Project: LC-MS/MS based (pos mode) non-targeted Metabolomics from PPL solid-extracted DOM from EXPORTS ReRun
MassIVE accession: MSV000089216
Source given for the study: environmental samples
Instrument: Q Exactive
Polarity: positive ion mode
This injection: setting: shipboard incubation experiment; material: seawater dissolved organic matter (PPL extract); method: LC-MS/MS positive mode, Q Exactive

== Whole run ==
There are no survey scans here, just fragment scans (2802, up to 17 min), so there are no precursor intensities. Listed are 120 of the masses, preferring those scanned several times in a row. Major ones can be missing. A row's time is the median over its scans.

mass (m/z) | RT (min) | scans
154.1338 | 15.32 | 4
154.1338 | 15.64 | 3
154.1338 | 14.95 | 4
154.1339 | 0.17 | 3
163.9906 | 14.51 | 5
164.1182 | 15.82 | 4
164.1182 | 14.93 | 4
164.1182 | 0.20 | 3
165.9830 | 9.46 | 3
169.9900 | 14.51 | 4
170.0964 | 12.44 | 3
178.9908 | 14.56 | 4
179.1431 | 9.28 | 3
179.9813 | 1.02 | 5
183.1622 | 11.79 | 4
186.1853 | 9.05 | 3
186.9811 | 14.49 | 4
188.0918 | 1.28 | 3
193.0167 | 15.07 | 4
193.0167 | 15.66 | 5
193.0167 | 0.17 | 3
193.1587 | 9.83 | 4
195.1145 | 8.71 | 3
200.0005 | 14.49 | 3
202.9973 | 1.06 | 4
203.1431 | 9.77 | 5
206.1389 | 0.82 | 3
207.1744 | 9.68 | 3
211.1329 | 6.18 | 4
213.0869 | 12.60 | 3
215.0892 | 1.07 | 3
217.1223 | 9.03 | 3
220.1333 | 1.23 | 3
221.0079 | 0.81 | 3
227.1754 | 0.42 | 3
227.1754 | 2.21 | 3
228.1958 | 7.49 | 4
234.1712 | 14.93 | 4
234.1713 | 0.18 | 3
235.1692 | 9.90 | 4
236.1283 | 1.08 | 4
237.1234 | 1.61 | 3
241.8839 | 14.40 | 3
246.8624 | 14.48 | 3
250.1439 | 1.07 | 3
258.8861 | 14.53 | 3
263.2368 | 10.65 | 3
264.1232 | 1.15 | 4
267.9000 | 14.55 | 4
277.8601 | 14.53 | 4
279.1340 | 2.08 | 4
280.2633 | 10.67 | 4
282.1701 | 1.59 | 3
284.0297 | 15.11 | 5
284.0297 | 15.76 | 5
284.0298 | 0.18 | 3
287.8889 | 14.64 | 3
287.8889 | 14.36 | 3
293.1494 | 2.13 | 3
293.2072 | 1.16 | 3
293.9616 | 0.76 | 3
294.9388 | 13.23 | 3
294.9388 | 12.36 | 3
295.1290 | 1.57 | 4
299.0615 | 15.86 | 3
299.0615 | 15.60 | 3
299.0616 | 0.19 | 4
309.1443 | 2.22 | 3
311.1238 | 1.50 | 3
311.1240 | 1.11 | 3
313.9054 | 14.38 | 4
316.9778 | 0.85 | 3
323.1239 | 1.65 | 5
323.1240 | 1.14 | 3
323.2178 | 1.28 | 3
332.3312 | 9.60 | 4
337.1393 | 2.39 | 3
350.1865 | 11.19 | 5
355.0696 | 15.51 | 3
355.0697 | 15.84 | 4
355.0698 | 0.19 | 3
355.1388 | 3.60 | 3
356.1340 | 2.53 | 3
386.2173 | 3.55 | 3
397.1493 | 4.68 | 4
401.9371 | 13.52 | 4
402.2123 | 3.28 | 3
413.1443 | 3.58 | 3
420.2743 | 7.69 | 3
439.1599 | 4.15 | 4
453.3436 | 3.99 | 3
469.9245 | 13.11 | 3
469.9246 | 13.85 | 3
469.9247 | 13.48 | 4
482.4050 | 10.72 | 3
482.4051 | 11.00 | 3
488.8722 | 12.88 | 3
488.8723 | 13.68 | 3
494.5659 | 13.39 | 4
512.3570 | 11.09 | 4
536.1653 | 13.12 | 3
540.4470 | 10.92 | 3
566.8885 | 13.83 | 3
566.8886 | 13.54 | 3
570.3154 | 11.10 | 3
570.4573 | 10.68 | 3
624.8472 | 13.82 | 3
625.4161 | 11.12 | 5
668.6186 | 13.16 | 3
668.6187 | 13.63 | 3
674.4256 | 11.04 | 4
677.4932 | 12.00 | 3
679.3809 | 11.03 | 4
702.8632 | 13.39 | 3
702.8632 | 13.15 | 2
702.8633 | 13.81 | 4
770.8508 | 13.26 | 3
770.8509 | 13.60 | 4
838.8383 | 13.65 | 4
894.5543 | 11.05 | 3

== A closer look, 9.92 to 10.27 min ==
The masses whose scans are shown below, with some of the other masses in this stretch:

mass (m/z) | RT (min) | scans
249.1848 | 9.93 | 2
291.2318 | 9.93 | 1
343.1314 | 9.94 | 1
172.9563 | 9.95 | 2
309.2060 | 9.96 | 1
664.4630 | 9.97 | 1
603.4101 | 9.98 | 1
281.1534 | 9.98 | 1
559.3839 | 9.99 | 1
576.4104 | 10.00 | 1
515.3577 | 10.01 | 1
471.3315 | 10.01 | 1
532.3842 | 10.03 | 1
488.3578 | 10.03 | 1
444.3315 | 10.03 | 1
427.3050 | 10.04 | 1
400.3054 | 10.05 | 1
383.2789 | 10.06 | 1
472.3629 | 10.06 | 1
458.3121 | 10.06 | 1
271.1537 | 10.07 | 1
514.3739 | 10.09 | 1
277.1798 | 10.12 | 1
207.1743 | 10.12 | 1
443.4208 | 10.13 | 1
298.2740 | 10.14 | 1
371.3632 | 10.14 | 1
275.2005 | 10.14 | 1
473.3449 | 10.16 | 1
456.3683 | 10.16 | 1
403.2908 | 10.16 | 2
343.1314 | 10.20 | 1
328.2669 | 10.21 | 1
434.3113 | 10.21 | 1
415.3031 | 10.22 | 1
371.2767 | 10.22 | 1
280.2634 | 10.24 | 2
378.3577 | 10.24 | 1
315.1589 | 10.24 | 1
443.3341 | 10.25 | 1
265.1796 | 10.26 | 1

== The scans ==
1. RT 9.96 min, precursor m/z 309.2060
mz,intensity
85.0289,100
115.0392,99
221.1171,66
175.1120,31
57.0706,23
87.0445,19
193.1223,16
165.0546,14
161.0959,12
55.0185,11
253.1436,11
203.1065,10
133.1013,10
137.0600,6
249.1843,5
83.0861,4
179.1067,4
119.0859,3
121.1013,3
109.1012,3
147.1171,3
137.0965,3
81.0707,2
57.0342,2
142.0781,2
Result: Ion C18H29O4+, likely [M+H]+ of C18H28O4; structure open. Estimated probability 0.83.
Peaks:
- 55.0185 = C3H3O+
- 57.0706 = C4H9+
- 83.0861 = C6H11+
- 85.0289 = C4H5O2+
- 87.0445 = C4H7O2+
- 115.0392 = C5H7O3+
- 133.1013 = C10H13+
- 137.0600 = C8H9O2+
- 161.0959 = C11H13O+
- 165.0546 = C9H9O3+
- 175.1120 = C12H15O+
- 179.1067 = C11H15O2+
- 193.1223 = C12H17O2+
- 221.1171 = C13H17O3+
- 253.1436 = C14H21O4+

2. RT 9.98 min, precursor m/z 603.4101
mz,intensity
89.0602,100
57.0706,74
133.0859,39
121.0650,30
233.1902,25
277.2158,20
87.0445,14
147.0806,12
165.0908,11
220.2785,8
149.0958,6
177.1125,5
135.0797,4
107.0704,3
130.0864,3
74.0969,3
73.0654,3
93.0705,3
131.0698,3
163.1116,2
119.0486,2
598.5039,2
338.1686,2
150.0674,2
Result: [M+H]+ of C32H58O10; best candidate, uncertain: Igepal CA, CC(C)(C)CC(C)(C)c1ccc(OCCOCCOCCOCCOCCOCCOCCOCCOCCO)cc1. Estimated probability 0.57. Class: Benzene and substituted derivatives.
Candidates for C32H58O10 [M+H]+, with the chance of each:
- 0.57 Igepal CA, CC(C)(C)CC(C)(C)c1ccc(OCCOCCOCCOCCOCCOCCOCCOCCOCCO)cc1
- 0.43 not listed
Peaks:
- 57.0706 = C4H9+
- 87.0445 = C4H7O2+
- 89.0602 = C4H9O2+
- 121.0650 = C8H9O+
- 133.0859 = C6H13O3+
- 147.0806 = C10H11O+
- 149.0958 = C10H13O+
- 165.0908 = C10H13O2+
- 177.1125 = C8H17O4+
- 233.1902 = C16H25O+

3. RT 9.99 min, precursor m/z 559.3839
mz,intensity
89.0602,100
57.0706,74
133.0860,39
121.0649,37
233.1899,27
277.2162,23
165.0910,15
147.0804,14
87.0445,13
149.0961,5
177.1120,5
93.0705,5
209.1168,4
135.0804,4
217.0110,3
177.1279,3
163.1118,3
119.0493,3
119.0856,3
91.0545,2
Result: [M+H]+ of C30H54O9, probably Anapoe-X-114, CC(C)(C)CC(C)(C)c1ccc(OCCOCCOCCOCCOCCOCCOCCOCCO)cc1. Estimated probability 0.70. Class: Benzene and substituted derivatives.
Candidates for C30H54O9 [M+H]+, with the chance of each:
- 0.70 Anapoe-X-114, CC(C)(C)CC(C)(C)c1ccc(OCCOCCOCCOCCOCCOCCOCCOCCO)cc1
- 0.30 not listed
Peaks:
- 57.0706 = C4H9+ (piece *C(C)(C)C)
- 87.0445 = C4H7O2+
- 89.0602 = C4H9O2+ (piece *CCOCCO)
- 93.0705 = C7H9+
- 121.0649 = C8H9O+
- 133.0860 = C6H13O3+ (piece *CCOCCOCCO)
- 147.0804 = C10H11O+
- 149.0961 = C10H13O+
- 165.0910 = C10H13O2+
- 177.1120 = C8H17O4+ (piece *CCOCCOCCOCCO)
- 233.1899 = C16H25O+ (piece *CCOc1ccc(C(C)(C)CC(C)(C)C)cc1)
- 277.2162 = C18H29O2+ (piece *CCOCCOc1ccc(C(C)(C)CC(C)(C)C)cc1)

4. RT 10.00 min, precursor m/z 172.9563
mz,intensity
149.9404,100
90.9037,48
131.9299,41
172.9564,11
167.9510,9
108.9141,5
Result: Reads as inorganic or metal-containing ion. Estimated probability 0.80.

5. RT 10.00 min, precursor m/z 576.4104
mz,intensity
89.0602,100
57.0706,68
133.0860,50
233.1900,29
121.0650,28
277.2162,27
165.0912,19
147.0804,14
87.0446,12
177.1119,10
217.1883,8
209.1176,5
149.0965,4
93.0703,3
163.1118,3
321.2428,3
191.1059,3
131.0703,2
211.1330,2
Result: Appears at about the same time as scan 3, and the two masses fit one molecule, C30H54O9, as [M+H]+ there and [M+NH4]+ here. [M+NH4]+ of C30H54O9; best candidate, uncertain: Anapoe-X-114, CC(C)(C)CC(C)(C)c1ccc(OCCOCCOCCOCCOCCOCCOCCOCCO)cc1. Estimated probability 0.53.
Candidates for C30H54O9 [M+NH4]+, with the chance of each:
- 0.53 Anapoe-X-114, CC(C)(C)CC(C)(C)c1ccc(OCCOCCOCCOCCOCCOCCOCCOCCO)cc1
- 0.11 CCCCCCCCc1ccc(OCCOCCOCCOCCOCCOCCOCCOCCO)cc1
- 0.36 not listed
Peaks:
- 57.0706 = C4H9+
- 87.0446 = C4H7O2+
- 89.0602 = C4H9O2+
- 121.0650 = C8H9O+
- 133.0860 = C6H13O3+
- 147.0804 = C10H11O+
- 165.0912 = C10H13O2+
- 177.1119 = C8H17O4+
- 209.1176 = C12H17O3+
- 233.1900 = C16H25O+
- 277.2162 = C18H29O2+

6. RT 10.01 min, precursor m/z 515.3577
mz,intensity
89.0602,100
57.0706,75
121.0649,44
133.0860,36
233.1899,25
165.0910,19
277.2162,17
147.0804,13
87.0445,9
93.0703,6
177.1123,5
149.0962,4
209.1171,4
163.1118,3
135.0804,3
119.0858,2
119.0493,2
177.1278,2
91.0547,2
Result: [M+H]+ of C28H50O8, probably CC(C)(C)CC(C)(C)c1ccc(OCCOCCOCCOCCOCCOCCOCCO)cc1. Estimated probability 0.72. Class: Benzene and substituted derivatives.
Candidates for C28H50O8 [M+H]+, with the chance of each:
- 0.72 CC(C)(C)CC(C)(C)c1ccc(OCCOCCOCCOCCOCCOCCOCCO)cc1
- 0.28 not listed
Peaks:
- 57.0706 = C4H9+ (piece *C(C)(C)C)
- 87.0445 = C4H7O2+
- 93.0703 = C7H9+
- 121.0649 = C8H9O+
- 147.0804 = C10H11O+
- 149.0962 = C10H13O+
- 165.0910 = C10H13O2+
- 209.1171 = C12H17O3+
- 233.1899 = C16H25O+ (piece *CCOc1ccc(C(C)(C)CC(C)(C)C)cc1)
- 277.2162 = C18H29O2+ (piece *CCOCCOc1ccc(C(C)(C)CC(C)(C)C)cc1)

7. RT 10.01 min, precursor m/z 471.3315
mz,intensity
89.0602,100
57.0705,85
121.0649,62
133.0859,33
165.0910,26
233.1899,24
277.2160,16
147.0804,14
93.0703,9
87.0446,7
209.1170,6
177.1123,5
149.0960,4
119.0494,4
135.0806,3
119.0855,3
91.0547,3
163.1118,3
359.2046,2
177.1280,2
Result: [M+H]+ of C26H46O7, probably CC(C)(C)CC(C)(C)c1ccc(OCCOCCOCCOCCOCCOCCO)cc1. Estimated probability 0.77. Class: Benzene and substituted derivatives.
Candidates for C26H46O7 [M+H]+, with the chance of each:
- 0.77 CC(C)(C)CC(C)(C)c1ccc(OCCOCCOCCOCCOCCOCCO)cc1
- 0.23 not listed
Peaks:
- 57.0705 = C4H9+ (piece *C(C)(C)C)
- 87.0446 = C4H7O2+
- 93.0703 = C7H9+
- 121.0649 = C8H9O+
- 147.0804 = C10H11O+
- 149.0960 = C10H13O+
- 165.0910 = C10H13O2+
- 209.1170 = C12H17O3+
- 233.1899 = C16H25O+ (piece *CCOc1ccc(C(C)(C)CC(C)(C)C)cc1)
- 277.2160 = C18H29O2+ (piece *CCOCCOc1ccc(C(C)(C)CC(C)(C)C)cc1)

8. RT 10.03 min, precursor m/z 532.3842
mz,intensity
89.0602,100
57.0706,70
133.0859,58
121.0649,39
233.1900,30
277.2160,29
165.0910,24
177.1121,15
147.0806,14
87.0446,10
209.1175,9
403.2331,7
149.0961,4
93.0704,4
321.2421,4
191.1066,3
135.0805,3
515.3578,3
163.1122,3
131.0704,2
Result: Appears at about the same time as scan 6, and the two masses fit one molecule, C28H50O8, as [M+H]+ there and [M+NH4]+ here. [M+NH4]+ of C28H50O8, probably CC(C)(C)CC(C)(C)c1ccc(OCCOCCOCCOCCOCCOCCOCCO)cc1. Estimated probability 0.78. Class: Benzene and substituted derivatives.
Candidates for C28H50O8 [M+NH4]+, with the chance of each:
- 0.78 CC(C)(C)CC(C)(C)c1ccc(OCCOCCOCCOCCOCCOCCOCCO)cc1
- 0.22 not listed
Peaks:
- 57.0706 = C4H9+ (piece *C(C)(C)C)
- 87.0446 = C4H7O2+
- 121.0649 = C8H9O+
- 147.0806 = C10H11O+
- 165.0910 = C10H13O2+
- 209.1175 = C12H17O3+
- 233.1900 = C16H25O+ (piece *CCOc1ccc(C(C)(C)CC(C)(C)C)cc1)
- 277.2160 = C18H29O2+ (piece *CCOCCOc1ccc(C(C)(C)CC(C)(C)C)cc1)
- 403.2331 = C20H35O8+ (piece *c1ccc(OCCOCCOCCOCCOCCOCCOCCO)cc1)

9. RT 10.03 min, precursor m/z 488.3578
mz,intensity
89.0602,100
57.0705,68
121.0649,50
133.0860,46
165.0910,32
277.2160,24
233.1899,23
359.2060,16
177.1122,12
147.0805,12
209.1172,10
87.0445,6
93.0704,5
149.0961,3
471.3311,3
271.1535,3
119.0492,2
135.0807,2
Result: Elutes with scan 7, and together they fit one molecule, C26H46O7, as [M+H]+ there and [M+NH4]+ here. [M+NH4]+ of C26H46O7, probably CC(C)(C)CC(C)(C)c1ccc(OCCOCCOCCOCCOCCOCCO)cc1. Estimated probability 0.78. Class: Benzene and substituted derivatives.
Candidates for C26H46O7 [M+NH4]+, with the chance of each:
- 0.78 CC(C)(C)CC(C)(C)c1ccc(OCCOCCOCCOCCOCCOCCO)cc1
- 0.22 not listed
Peaks:
- 57.0705 = C4H9+ (piece *C(C)(C)C)
- 87.0445 = C4H7O2+
- 93.0704 = C7H9+
- 121.0649 = C8H9O+
- 147.0805 = C10H11O+
- 165.0910 = C10H13O2+
- 209.1172 = C12H17O3+
- 233.1899 = C16H25O+ (piece *CCOc1ccc(C(C)(C)CC(C)(C)C)cc1)

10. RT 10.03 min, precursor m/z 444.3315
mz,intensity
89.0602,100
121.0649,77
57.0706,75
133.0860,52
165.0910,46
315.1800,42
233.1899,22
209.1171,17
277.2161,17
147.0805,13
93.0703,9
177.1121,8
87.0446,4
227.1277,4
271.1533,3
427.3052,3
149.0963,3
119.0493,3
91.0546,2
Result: [M+NH4]+ of C24H42O6, probably CC(C)(C)CC(C)(C)c1ccc(OCCOCCOCCOCCOCCO)cc1. Estimated probability 0.77. Class: Benzene and substituted derivatives.
Candidates for C24H42O6 [M+NH4]+, with the chance of each:
- 0.77 CC(C)(C)CC(C)(C)c1ccc(OCCOCCOCCOCCOCCO)cc1
- 0.23 not listed
Peaks:
- 57.0706 = C4H9+ (piece *C(C)(C)C)
- 87.0446 = C4H7O2+
- 93.0703 = C7H9+
- 121.0649 = C8H9O+
- 147.0805 = C10H11O+
- 165.0910 = C10H13O2+
- 209.1171 = C12H17O3+
- 233.1899 = C16H25O+ (piece *CCOc1ccc(C(C)(C)CC(C)(C)C)cc1)
- 315.1800 = C16H27O6+ (piece *c1ccc(OCCOCCOCCOCCOCCO)cc1)

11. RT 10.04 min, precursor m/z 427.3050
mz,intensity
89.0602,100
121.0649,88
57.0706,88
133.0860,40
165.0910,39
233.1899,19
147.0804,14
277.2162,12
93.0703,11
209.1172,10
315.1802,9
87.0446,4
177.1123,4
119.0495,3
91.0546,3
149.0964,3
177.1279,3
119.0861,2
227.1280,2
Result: Comes out with scan 10, and together they fit one molecule, C24H42O6, as [M+NH4]+ there and [M+H]+ here. [M+H]+ of C24H42O6; best candidate, uncertain: CC(C)(C)CC(C)(C)c1ccc(OCCOCCOCCOCCOCCO)cc1. Estimated probability 0.69. Class: Benzene and substituted derivatives.
Candidates for C24H42O6 [M+H]+, with the chance of each:
- 0.69 CC(C)(C)CC(C)(C)c1ccc(OCCOCCOCCOCCOCCO)cc1
- 0.31 not listed
Peaks:
- 57.0706 = C4H9+
- 87.0446 = C4H7O2+
- 93.0703 = C7H9+
- 121.0649 = C8H9O+
- 147.0804 = C10H11O+
- 165.0910 = C10H13O2+
- 209.1172 = C12H17O3+
- 233.1899 = C16H25O+
- 277.2162 = C18H29O2+
- 315.1802 = C16H27O6+

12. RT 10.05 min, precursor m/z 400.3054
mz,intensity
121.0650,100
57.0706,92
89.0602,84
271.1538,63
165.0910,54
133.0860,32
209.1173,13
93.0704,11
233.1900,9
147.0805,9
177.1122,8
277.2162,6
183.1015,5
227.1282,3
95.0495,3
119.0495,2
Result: [M+NH4]+ of C22H38O5, probably Triton X-45(n=4), CC(C)(C)CC(C)(C)c1ccc(OCCOCCOCCOCCO)cc1. Estimated probability 0.79. Class: Benzene and substituted derivatives.
Candidates for C22H38O5 [M+NH4]+, with the chance of each:
- 0.79 Triton X-45(n=4), CC(C)(C)CC(C)(C)c1ccc(OCCOCCOCCOCCO)cc1
- 0.21 not listed
Peaks:
- 57.0706 = C4H9+ (piece *C(C)(C)C)
- 93.0704 = C7H9+
- 121.0650 = C8H9O+
- 147.0805 = C10H11O+
- 165.0910 = C10H13O2+
- 183.1015 = C10H15O3+
- 209.1173 = C12H17O3+
- 271.1538 = C14H23O5+ (piece *c1ccc(OCCOCCOCCOCCO)cc1)

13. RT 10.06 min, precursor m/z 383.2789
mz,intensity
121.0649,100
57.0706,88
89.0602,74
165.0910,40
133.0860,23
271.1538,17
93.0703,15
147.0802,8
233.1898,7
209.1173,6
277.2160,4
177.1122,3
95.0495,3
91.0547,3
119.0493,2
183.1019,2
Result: Elutes with scan 12, and together they fit one molecule, C22H38O5, as [M+NH4]+ there and [M+H]+ here. [M+H]+ of C22H38O5, probably Triton X-45(n=4), CC(C)(C)CC(C)(C)c1ccc(OCCOCCOCCOCCO)cc1. Estimated probability 0.77. Class: Benzene and substituted derivatives.
Candidates for C22H38O5 [M+H]+, with the chance of each:
- 0.77 Triton X-45(n=4), CC(C)(C)CC(C)(C)c1ccc(OCCOCCOCCOCCO)cc1
- 0.23 not listed
Peaks:
- 57.0706 = C4H9+ (piece *C(C)(C)C)
- 93.0703 = C7H9+
- 121.0649 = C8H9O+
- 147.0802 = C10H11O+
- 165.0910 = C10H13O2+
- 209.1173 = C12H17O3+
- 233.1898 = C16H25O+ (piece *CCOc1ccc(C(C)(C)CC(C)(C)C)cc1)
- 271.1538 = C14H23O5+ (piece *c1ccc(OCCOCCOCCOCCO)cc1)
- 277.2160 = C18H29O2+ (piece *CCOCCOc1ccc(C(C)(C)CC(C)(C)C)cc1)

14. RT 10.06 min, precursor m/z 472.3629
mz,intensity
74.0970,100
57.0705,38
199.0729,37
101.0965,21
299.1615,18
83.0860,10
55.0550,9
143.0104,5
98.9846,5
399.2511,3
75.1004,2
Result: By mass alone: 101.0965 C6H13O+, 83.0860 C6H11+, 74.0970 C4H12N+.

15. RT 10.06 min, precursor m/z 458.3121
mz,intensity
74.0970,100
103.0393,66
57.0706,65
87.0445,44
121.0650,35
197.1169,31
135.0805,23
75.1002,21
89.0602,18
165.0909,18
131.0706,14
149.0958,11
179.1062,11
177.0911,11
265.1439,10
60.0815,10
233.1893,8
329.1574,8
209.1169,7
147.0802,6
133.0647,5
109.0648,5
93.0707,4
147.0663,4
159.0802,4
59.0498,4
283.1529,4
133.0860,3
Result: Tentative composition C24H44NO7+. Estimated probability 0.78.
Peaks:
- 57.0706 = C4H9+
- 87.0445 = C4H7O2+
- 93.0707 = C7H9+
- 103.0393 = C4H7O3+
- 109.0648 = C7H9O+
- 121.0650 = C8H9O+
- 131.0706 = C6H11O3+
- 133.0647 = C9H9O+
- 135.0805 = C9H11O+
- 147.0663 = C6H11O4+
- 147.0802 = C10H11O+
- 149.0958 = C10H13O+
- 159.0802 = C11H11O+
- 165.0909 = C10H13O2+
- 177.0911 = C11H13O2+
- 179.1062 = C11H15O2+
- 197.1169 = C11H17O3+
- 209.1169 = C12H17O3+

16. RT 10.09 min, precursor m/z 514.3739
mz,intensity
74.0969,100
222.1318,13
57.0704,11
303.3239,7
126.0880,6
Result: Ion formula C28H52NO7+; adduct and structure open. Another ion of the same compound would help confirm this. Estimated probability 0.92.
Peaks:
- 57.0704 = C4H9+
- 74.0969 = C4H12N+

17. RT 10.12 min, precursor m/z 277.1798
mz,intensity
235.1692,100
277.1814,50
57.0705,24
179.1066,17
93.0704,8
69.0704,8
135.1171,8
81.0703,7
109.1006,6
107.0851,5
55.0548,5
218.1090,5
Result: Ion C17H25O3+, likely [M+H]+ of C17H24O3; structure open. Estimated probability 0.79.
Candidates for C17H24O3 [M+H]+, with the chance of each:
- 0.38 (2,6-ditert-butyl-4-formylphenyl) acetate, CC(=O)Oc1c(C(C)(C)C)cc(C=O)cc1C(C)(C)C
- 0.05 (2,4-ditert-butyl-6-formylphenyl) acetate, CC(=O)Oc1c(C=O)cc(C(C)(C)C)cc1C(C)(C)C
- 0.03 (3,6-ditert-butyl-2-formylphenyl) acetate, CC(=O)Oc1c(C(C)(C)C)ccc(C(C)(C)C)c1C=O
- 0.03 CC(=O)OC=C1C=C(C(C)(C)C)C(=O)C(C(C)(C)C)=C1
- 0.51 not listed
Peaks:
- 55.0548 = C4H7+
- 57.0705 = C4H9+
- 69.0704 = C5H9+
- 81.0703 = C6H9+
- 93.0704 = C7H9+
- 107.0851 = C8H11+
- 109.1006 = C8H13+
- 135.1171 = C10H15+
- 179.1066 = C11H15O2+
- 235.1692 = C15H23O2+
- 277.1814 = C17H25O3+ precursor

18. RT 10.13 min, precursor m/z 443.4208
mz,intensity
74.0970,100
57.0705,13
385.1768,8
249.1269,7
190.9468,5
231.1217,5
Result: Formula candidates: C26H55N2O3+ 0.52. Top candidate: [M+H]+ of C26H54N2O3. Assuming C26H55N2O3+: assigned product ions: 74.0970 C4H12N+, 57.0705 C4H9+.

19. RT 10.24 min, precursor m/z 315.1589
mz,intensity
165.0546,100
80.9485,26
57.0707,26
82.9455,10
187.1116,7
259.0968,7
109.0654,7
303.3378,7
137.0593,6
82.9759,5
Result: Ion C19H23O4+, likely [M+H]+ of C19H22O4; structure open. Estimated probability 0.96.
Peaks:
- 57.0707 = C4H9+
- 109.0654 = C7H9O+
- 137.0593 = C8H9O2+
- 165.0546 = C9H9O3+
- 187.1116 = C13H15O+
- 259.0968 = C15H15O4+

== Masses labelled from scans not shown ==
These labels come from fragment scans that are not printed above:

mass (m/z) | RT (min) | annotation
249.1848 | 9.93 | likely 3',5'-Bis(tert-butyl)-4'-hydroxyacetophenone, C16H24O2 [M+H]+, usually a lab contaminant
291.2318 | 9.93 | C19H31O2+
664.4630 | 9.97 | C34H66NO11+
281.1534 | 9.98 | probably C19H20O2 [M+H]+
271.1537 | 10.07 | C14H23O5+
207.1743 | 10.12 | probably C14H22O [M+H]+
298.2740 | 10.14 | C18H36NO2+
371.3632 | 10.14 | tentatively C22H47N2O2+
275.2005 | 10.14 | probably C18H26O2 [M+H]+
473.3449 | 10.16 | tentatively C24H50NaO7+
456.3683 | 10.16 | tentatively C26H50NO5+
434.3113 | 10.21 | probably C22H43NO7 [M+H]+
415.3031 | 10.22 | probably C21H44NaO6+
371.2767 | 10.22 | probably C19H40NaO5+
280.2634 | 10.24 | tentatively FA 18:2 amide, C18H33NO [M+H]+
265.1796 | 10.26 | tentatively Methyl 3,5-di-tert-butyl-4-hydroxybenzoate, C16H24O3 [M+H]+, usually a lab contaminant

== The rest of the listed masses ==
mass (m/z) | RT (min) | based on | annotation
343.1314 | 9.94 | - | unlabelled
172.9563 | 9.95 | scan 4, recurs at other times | probably an inorganic or metal-containing ion (perhaps background, or a peak's tail)
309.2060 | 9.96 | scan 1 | probably C18H28O4 [M+H]+
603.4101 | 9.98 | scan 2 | tentatively Igepal CA, C32H58O10 [M+H]+, usually a lab contaminant
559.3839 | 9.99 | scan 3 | likely Anapoe-X-114, C30H54O9 [M+H]+, usually a lab contaminant
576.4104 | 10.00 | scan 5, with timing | probably [M+NH4]+ of the molecule that gives 559.3839 (likely Anapoe-X-114), usually a lab contaminant
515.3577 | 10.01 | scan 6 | likely CC(C)(C)CC(C)(C)c1ccc(OCCOCCOCCOCCOCCOCCOCCO)cc1, C28H50O8 [M+H]+, usually a lab contaminant
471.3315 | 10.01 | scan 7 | likely CC(C)(C)CC(C)(C)c1ccc(OCCOCCOCCOCCOCCOCCO)cc1, C26H46O7 [M+H]+, usually a lab contaminant
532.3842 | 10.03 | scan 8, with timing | probably [M+NH4]+ of the molecule that gives 515.3577 (C28H50O8), usually a lab contaminant
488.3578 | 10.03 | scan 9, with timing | probably [M+NH4]+ of the molecule that gives 471.3315 (C26H46O7), usually a lab contaminant
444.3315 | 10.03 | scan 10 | likely CC(C)(C)CC(C)(C)c1ccc(OCCOCCOCCOCCOCCO)cc1, C24H42O6 [M+NH4]+, usually a lab contaminant
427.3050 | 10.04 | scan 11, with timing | probably [M+H]+ of the molecule that gives 444.3315 (likely CC(C)(C)CC(C)(C)c1ccc(OCCOCCOCCOCCOCCO)cc1), usually a lab contaminant
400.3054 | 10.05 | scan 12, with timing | probably [M+NH4]+ of the molecule that gives 383.2789 (likely Triton X-45(n=4)), usually a lab contaminant
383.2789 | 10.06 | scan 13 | likely Triton X-45(n=4), C22H38O5 [M+H]+, usually a lab contaminant
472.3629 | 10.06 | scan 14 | unlabelled
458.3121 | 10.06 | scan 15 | tentatively C24H44NO7+
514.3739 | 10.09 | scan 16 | probably C28H52NO7+
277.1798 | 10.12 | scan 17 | probably C17H24O3 [M+H]+
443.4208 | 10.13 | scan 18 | unlabelled
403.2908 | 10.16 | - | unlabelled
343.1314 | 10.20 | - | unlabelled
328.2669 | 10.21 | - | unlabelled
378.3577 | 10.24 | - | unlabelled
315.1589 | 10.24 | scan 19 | probably C19H22O4 [M+H]+
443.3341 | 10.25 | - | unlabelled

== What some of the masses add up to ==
- At 9.99 min, 2 masses probably come from one molecule, likely Anapoe-X-114 (C30H54O9), usually a lab contaminant: 559.3839 [M+H]+ and 576.4104 [M+NH4]+.
- At 10.01 min, 2 masses probably come from one molecule, likely CC(C)(C)CC(C)(C)c1ccc(OCCOCCOCCOCCOCCOCCOCCO)cc1 (C28H50O8), usually a lab contaminant: 515.3577 [M+H]+ and 532.3842 [M+NH4]+.
- At 10.01 min, 2 masses probably come from one molecule, likely CC(C)(C)CC(C)(C)c1ccc(OCCOCCOCCOCCOCCOCCO)cc1 (C26H46O7), usually a lab contaminant: 471.3315 [M+H]+ and 488.3578 [M+NH4]+.
- At 10.03 min, 2 masses probably come from one molecule, likely CC(C)(C)CC(C)(C)c1ccc(OCCOCCOCCOCCOCCO)cc1 (C24H42O6), usually a lab contaminant: 444.3315 [M+NH4]+ and 427.3050 [M+H]+.
- At 10.06 min, 2 masses probably come from one molecule, likely Triton X-45(n=4) (C22H38O5), usually a lab contaminant: 383.2789 [M+H]+ and 400.3054 [M+NH4]+.